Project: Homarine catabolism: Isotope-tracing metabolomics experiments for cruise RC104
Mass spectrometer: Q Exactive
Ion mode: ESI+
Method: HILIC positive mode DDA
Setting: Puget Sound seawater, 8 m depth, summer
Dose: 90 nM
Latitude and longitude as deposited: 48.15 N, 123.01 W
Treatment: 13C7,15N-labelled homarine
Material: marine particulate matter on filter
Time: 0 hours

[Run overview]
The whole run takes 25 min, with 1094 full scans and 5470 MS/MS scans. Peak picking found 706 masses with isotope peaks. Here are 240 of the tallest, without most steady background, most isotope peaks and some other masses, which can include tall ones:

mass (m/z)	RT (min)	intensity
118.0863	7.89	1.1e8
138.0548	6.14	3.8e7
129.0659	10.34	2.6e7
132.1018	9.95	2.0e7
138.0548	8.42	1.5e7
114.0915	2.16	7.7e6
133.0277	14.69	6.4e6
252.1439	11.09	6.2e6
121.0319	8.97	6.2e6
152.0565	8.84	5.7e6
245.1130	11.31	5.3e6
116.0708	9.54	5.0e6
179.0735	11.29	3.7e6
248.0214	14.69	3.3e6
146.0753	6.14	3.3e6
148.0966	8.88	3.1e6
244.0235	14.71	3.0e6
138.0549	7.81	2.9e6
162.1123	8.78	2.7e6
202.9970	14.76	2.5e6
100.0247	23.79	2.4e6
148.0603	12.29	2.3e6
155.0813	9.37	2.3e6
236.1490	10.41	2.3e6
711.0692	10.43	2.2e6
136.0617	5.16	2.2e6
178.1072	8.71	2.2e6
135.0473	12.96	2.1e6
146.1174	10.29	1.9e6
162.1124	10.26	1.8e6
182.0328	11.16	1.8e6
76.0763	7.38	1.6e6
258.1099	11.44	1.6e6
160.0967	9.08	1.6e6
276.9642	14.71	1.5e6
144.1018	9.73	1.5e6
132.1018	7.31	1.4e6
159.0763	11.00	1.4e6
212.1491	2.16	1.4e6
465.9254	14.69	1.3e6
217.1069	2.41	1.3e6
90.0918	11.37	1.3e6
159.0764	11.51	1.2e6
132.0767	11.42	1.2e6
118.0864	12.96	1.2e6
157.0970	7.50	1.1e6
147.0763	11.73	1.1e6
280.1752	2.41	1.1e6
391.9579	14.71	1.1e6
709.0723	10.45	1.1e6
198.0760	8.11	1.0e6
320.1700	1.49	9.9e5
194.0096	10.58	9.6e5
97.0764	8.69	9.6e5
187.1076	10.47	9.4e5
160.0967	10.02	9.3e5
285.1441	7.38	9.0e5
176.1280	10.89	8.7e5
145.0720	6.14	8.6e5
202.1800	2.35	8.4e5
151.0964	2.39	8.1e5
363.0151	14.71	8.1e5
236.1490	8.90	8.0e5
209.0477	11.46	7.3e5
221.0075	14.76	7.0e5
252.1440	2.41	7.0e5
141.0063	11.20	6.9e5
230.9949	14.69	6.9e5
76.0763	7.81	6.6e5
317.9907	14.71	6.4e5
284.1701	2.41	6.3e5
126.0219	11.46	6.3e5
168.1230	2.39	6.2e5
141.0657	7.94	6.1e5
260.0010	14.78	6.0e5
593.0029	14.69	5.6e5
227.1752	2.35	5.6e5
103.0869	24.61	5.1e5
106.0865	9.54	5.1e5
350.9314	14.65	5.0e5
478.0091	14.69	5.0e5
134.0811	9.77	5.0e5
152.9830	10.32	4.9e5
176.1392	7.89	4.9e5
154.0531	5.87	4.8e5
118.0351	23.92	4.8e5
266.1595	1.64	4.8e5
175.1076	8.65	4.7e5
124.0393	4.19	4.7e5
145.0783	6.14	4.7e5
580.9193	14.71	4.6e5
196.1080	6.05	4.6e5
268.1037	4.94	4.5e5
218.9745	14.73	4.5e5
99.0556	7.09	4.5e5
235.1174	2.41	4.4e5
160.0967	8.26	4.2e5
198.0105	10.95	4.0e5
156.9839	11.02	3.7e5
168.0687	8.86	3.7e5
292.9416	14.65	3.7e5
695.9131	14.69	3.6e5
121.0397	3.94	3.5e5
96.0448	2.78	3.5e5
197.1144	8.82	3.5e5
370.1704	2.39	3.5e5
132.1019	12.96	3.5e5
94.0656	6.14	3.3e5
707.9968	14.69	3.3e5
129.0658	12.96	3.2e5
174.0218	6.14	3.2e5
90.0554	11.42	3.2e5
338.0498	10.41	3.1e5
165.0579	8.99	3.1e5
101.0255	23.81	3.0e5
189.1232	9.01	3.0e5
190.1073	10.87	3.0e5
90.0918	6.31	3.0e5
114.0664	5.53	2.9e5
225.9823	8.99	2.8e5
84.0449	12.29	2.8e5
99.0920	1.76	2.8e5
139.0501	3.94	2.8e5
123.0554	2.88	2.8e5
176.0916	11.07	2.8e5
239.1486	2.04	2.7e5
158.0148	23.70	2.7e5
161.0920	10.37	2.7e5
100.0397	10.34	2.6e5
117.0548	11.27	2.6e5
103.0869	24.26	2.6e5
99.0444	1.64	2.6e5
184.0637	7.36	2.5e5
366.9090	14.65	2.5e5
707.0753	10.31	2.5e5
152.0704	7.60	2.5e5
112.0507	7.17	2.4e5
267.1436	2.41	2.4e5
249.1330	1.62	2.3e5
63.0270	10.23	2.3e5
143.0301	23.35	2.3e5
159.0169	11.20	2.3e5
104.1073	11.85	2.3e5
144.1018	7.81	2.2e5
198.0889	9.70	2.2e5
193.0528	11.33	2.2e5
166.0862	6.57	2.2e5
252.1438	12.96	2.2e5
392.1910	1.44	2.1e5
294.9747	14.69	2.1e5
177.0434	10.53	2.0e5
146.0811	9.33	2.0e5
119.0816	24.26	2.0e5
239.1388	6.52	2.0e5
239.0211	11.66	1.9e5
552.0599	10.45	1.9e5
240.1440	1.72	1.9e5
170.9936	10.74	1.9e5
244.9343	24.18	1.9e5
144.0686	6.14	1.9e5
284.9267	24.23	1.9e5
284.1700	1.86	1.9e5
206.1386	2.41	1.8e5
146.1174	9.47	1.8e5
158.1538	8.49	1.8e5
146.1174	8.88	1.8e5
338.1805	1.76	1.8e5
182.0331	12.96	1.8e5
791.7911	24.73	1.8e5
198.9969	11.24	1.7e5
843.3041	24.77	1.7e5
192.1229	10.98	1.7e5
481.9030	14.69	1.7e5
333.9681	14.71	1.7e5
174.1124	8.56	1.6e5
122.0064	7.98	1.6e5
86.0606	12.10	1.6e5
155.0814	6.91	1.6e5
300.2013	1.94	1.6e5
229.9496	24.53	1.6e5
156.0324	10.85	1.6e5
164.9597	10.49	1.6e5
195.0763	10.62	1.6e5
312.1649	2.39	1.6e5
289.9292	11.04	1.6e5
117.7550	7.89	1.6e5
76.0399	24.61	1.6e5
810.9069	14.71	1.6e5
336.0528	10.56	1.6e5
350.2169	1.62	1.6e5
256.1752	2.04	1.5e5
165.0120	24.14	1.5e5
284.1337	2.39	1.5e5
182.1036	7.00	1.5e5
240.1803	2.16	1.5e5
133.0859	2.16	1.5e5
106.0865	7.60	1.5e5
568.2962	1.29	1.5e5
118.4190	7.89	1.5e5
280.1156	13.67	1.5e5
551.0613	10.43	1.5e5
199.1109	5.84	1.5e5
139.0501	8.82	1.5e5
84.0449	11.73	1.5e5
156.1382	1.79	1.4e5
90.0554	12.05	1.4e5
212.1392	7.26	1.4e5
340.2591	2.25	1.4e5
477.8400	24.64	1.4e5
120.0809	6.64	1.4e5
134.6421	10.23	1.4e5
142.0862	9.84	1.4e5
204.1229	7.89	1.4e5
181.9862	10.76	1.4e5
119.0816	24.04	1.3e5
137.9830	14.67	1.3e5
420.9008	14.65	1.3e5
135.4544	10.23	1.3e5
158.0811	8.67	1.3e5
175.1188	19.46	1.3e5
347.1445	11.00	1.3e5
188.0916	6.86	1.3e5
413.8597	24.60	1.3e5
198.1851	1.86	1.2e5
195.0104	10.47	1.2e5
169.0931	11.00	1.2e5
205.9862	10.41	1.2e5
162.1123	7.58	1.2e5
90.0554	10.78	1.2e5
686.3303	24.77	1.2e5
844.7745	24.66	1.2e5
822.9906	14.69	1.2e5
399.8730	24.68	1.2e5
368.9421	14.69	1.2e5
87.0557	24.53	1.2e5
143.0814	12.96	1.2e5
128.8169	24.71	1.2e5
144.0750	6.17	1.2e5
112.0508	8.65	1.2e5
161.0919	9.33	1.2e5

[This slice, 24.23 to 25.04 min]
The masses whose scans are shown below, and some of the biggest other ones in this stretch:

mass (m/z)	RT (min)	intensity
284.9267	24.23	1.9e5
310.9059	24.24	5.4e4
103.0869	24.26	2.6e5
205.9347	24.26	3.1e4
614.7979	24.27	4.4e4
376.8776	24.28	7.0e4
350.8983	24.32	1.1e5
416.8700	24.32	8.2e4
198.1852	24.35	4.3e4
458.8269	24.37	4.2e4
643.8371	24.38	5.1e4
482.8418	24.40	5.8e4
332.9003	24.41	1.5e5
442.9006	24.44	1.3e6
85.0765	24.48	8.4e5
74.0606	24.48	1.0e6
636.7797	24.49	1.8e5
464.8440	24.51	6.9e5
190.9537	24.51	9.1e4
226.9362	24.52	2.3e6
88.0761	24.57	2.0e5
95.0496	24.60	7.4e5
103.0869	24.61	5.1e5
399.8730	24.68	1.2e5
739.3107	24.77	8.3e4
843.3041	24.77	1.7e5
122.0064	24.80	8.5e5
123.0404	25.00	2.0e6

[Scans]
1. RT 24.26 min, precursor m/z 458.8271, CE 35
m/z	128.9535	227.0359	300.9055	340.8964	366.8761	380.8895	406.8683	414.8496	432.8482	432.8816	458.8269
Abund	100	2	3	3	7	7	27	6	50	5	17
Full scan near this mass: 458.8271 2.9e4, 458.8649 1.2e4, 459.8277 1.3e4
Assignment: Reads as inorganic or metal-containing ion. (p = 0.80)

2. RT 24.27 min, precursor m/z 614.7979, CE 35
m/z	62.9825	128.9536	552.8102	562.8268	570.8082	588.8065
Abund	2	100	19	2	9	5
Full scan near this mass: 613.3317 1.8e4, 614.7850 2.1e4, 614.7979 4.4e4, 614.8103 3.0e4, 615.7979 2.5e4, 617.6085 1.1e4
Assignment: Reads as inorganic or metal-containing ion. (p = 0.80) The spectrum may be mixed.

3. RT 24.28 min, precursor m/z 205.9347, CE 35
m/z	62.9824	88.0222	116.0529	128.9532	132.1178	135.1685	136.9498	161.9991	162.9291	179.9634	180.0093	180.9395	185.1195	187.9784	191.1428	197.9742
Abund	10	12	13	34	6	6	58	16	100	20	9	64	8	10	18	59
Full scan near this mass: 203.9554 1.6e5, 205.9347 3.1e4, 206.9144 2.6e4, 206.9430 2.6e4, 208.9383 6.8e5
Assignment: Reads as inorganic or metal-containing ion. (p = 0.80)

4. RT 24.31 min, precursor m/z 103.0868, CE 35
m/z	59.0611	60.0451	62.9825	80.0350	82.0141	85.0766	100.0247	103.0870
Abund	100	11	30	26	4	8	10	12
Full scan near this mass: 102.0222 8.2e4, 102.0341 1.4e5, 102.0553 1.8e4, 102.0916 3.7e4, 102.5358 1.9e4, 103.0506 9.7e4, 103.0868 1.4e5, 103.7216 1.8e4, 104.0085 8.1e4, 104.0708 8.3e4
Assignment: C4H11N2O+; most likely C4H10N2O as [M+H]+. No structure assigned. A better scan would help confirm this. (p = 0.86).
Fragment ions: 59.0611 C2H7N2+ (C2H4O lost) | 60.0451 C2H6NO+ (C2H5N lost) | 85.0766 C4H9N2+ (H2O lost) | 103.0870 precursor
Ranked candidates for C4H10N2O [M+H]+: 2,5-dimethyl-1,3,4-oxadiazolidine, CC1NNC(C)O1, p=8% | 3,5-dimethyl-1,2,4-oxadiazolidine, CC1NOC(C)N1, p=3% | other, p=89%

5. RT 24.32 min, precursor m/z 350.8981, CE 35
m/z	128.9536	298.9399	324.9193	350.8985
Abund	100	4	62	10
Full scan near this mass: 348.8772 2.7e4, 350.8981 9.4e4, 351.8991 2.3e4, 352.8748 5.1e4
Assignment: Reads as inorganic or metal-containing ion. (p = 0.80)

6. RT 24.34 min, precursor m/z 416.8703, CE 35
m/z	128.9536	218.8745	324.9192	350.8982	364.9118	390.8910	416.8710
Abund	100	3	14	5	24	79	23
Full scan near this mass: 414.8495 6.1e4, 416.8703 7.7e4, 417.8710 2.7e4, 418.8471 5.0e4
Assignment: Reads as inorganic or metal-containing ion. (p = 0.80)

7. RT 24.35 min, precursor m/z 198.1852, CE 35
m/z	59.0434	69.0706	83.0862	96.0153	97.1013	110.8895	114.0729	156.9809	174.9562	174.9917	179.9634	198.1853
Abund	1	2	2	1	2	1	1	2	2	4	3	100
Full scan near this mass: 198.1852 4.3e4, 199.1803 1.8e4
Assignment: The ion is C12H24NO+.

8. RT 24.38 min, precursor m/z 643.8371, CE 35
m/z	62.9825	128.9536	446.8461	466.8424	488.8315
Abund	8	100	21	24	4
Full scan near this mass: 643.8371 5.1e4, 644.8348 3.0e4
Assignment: Reads as inorganic or metal-containing ion. (p = 0.80)

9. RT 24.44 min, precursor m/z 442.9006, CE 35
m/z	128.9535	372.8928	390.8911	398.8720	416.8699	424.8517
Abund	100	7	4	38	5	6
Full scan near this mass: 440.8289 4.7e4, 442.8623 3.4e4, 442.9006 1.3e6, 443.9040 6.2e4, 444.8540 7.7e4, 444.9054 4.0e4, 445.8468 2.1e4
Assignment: Reads as inorganic or metal-containing ion. (p = 0.80)

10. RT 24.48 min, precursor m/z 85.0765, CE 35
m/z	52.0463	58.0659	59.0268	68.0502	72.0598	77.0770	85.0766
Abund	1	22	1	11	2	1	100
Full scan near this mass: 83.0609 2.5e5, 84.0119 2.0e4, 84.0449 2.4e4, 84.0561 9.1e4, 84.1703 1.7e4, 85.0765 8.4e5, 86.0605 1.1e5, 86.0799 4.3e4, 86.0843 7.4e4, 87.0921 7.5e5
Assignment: C4H9N2+; most likely C4H8N2 as [M+H]+. No structure assigned. (p = 0.79).
Fragment ions: 58.0659 C3H8N+ (HCN lost) | 68.0502 C4H6N+ (NH3 lost) | 85.0766 precursor

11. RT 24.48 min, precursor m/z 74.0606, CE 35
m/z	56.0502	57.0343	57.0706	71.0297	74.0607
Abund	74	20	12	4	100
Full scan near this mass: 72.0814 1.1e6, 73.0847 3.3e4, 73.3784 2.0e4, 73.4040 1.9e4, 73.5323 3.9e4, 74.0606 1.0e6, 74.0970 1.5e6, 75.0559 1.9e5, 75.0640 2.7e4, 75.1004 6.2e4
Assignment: Ion formula probably C3H8NO+. (p = 0.89) The spectrum may be mixed.
Fragment ions: 56.0502 C3H6N+ (H2O lost) | 57.0343 C3H5O+ (NH3 lost) | 74.0607 precursor
Ranked candidates for C3H7NO [M+H]+: 2-aminoprop-2-en-1-ol, C=C(N)CO, p=15% | N-Methylacetamide, CNC(C)=O, p=11% | Propanamide, CCC(N)=O, p=9% | 3-aminoprop-2-en-1-ol, NC=CCO, p=8% | Aminoacetone, CC(=O)CN, p=7% | other, p=50%

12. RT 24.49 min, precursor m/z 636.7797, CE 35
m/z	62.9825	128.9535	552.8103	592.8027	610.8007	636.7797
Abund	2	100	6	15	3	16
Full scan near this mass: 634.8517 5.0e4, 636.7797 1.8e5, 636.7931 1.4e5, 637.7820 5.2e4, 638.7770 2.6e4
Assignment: Reads as inorganic or metal-containing ion. (p = 0.80)

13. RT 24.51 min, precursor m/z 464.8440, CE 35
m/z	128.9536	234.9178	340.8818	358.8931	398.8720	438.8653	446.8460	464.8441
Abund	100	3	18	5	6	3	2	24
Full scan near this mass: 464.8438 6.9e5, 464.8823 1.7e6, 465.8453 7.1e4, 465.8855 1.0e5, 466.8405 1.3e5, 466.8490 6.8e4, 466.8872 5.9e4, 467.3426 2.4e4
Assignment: Reads as inorganic or metal-containing ion. (p = 0.80) The spectrum may be mixed.

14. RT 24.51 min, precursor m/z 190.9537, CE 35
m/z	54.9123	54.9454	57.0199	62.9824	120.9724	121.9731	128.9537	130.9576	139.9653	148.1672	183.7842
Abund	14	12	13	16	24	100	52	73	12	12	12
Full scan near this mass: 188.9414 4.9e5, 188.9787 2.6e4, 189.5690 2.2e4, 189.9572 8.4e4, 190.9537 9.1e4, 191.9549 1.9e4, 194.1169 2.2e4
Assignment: Reads as inorganic or metal-containing ion. (p = 0.80)

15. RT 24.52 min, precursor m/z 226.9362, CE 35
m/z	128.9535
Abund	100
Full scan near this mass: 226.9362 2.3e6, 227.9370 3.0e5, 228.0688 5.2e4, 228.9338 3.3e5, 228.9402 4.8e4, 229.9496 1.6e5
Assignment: Reads as inorganic or metal-containing ion. A better scan would help confirm this. (p = 0.78)

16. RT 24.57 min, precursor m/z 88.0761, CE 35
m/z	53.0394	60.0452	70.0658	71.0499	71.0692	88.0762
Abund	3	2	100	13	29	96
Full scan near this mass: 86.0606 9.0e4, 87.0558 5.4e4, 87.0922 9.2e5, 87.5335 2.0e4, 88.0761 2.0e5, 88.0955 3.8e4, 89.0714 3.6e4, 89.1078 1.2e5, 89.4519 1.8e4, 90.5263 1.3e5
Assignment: Precursor loses NH3 to 71.0499, H2O to 70.0658. Low-mass fragments fit 70.0658 C4H8N+. Often a marker: 70.0658 (proline immonium); isomers are possible.

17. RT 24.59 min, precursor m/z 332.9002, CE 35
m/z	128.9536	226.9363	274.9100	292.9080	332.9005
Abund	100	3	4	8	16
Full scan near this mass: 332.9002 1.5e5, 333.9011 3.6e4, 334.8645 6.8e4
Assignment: Reads as inorganic or metal-containing ion. (p = 0.80)

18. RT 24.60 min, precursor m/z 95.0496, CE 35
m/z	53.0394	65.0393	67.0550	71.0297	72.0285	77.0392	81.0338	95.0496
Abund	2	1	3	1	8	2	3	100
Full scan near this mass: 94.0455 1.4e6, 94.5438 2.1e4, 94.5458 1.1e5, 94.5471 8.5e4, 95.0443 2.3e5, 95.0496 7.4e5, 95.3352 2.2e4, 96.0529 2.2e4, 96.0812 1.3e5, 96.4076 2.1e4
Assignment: Precursor loses H2O to 77.0392, CO to 67.0550, C2H2O to 53.0394. Low-mass fragments fit 81.0338 C5H5O+, 77.0392 C6H5+.

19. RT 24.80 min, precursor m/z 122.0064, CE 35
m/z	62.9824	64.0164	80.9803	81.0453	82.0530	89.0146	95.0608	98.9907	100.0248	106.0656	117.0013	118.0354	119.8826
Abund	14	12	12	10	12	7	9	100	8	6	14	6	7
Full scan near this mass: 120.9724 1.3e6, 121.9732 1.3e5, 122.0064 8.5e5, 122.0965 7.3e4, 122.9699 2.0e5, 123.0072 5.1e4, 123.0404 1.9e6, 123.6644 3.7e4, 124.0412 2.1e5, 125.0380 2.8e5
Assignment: Probably not a sample metabolite as such: magnesium adduct ion, MgC2H5NO2Na+. (p = 0.70)

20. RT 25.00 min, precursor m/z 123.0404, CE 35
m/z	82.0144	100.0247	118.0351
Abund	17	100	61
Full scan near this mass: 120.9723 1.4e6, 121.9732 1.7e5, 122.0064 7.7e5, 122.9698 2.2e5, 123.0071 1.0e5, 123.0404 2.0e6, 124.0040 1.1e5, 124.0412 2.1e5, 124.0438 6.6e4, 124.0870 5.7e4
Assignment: Probably not a sample metabolite as such: magnesium adduct ion, MgC4H7N2O+. (p = 0.90)

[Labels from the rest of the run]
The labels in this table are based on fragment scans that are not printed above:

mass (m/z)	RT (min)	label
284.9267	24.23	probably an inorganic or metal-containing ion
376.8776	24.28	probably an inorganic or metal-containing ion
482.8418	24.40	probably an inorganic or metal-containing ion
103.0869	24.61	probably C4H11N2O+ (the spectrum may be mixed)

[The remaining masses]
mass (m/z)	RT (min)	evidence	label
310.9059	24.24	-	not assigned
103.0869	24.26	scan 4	probably C4H10N2O [M+H]+
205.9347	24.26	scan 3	probably an inorganic or metal-containing ion
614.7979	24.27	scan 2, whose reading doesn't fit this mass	not assigned
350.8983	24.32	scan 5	probably an inorganic or metal-containing ion
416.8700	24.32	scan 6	probably an inorganic or metal-containing ion
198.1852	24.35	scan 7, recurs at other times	probably C12H24NO+ (perhaps background, or a peak's tail)
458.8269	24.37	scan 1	probably an inorganic or metal-containing ion
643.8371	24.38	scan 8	probably an inorganic or metal-containing ion
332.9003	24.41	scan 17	probably an inorganic or metal-containing ion
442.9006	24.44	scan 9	probably an inorganic or metal-containing ion
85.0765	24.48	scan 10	probably C4H8N2 [M+H]+
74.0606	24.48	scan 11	tentatively C3H8NO+ (the spectrum may be mixed)
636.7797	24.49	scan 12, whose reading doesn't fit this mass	not assigned
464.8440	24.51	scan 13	probably an inorganic or metal-containing ion
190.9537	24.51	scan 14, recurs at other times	probably an inorganic or metal-containing ion (perhaps background, or a peak's tail)
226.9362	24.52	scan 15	probably an inorganic or metal-containing ion
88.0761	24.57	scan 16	not assigned
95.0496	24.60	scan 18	not assigned
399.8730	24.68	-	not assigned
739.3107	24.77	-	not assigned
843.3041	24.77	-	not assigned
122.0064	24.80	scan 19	probably a magnesium adduct ion
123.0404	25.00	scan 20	probably a magnesium adduct ion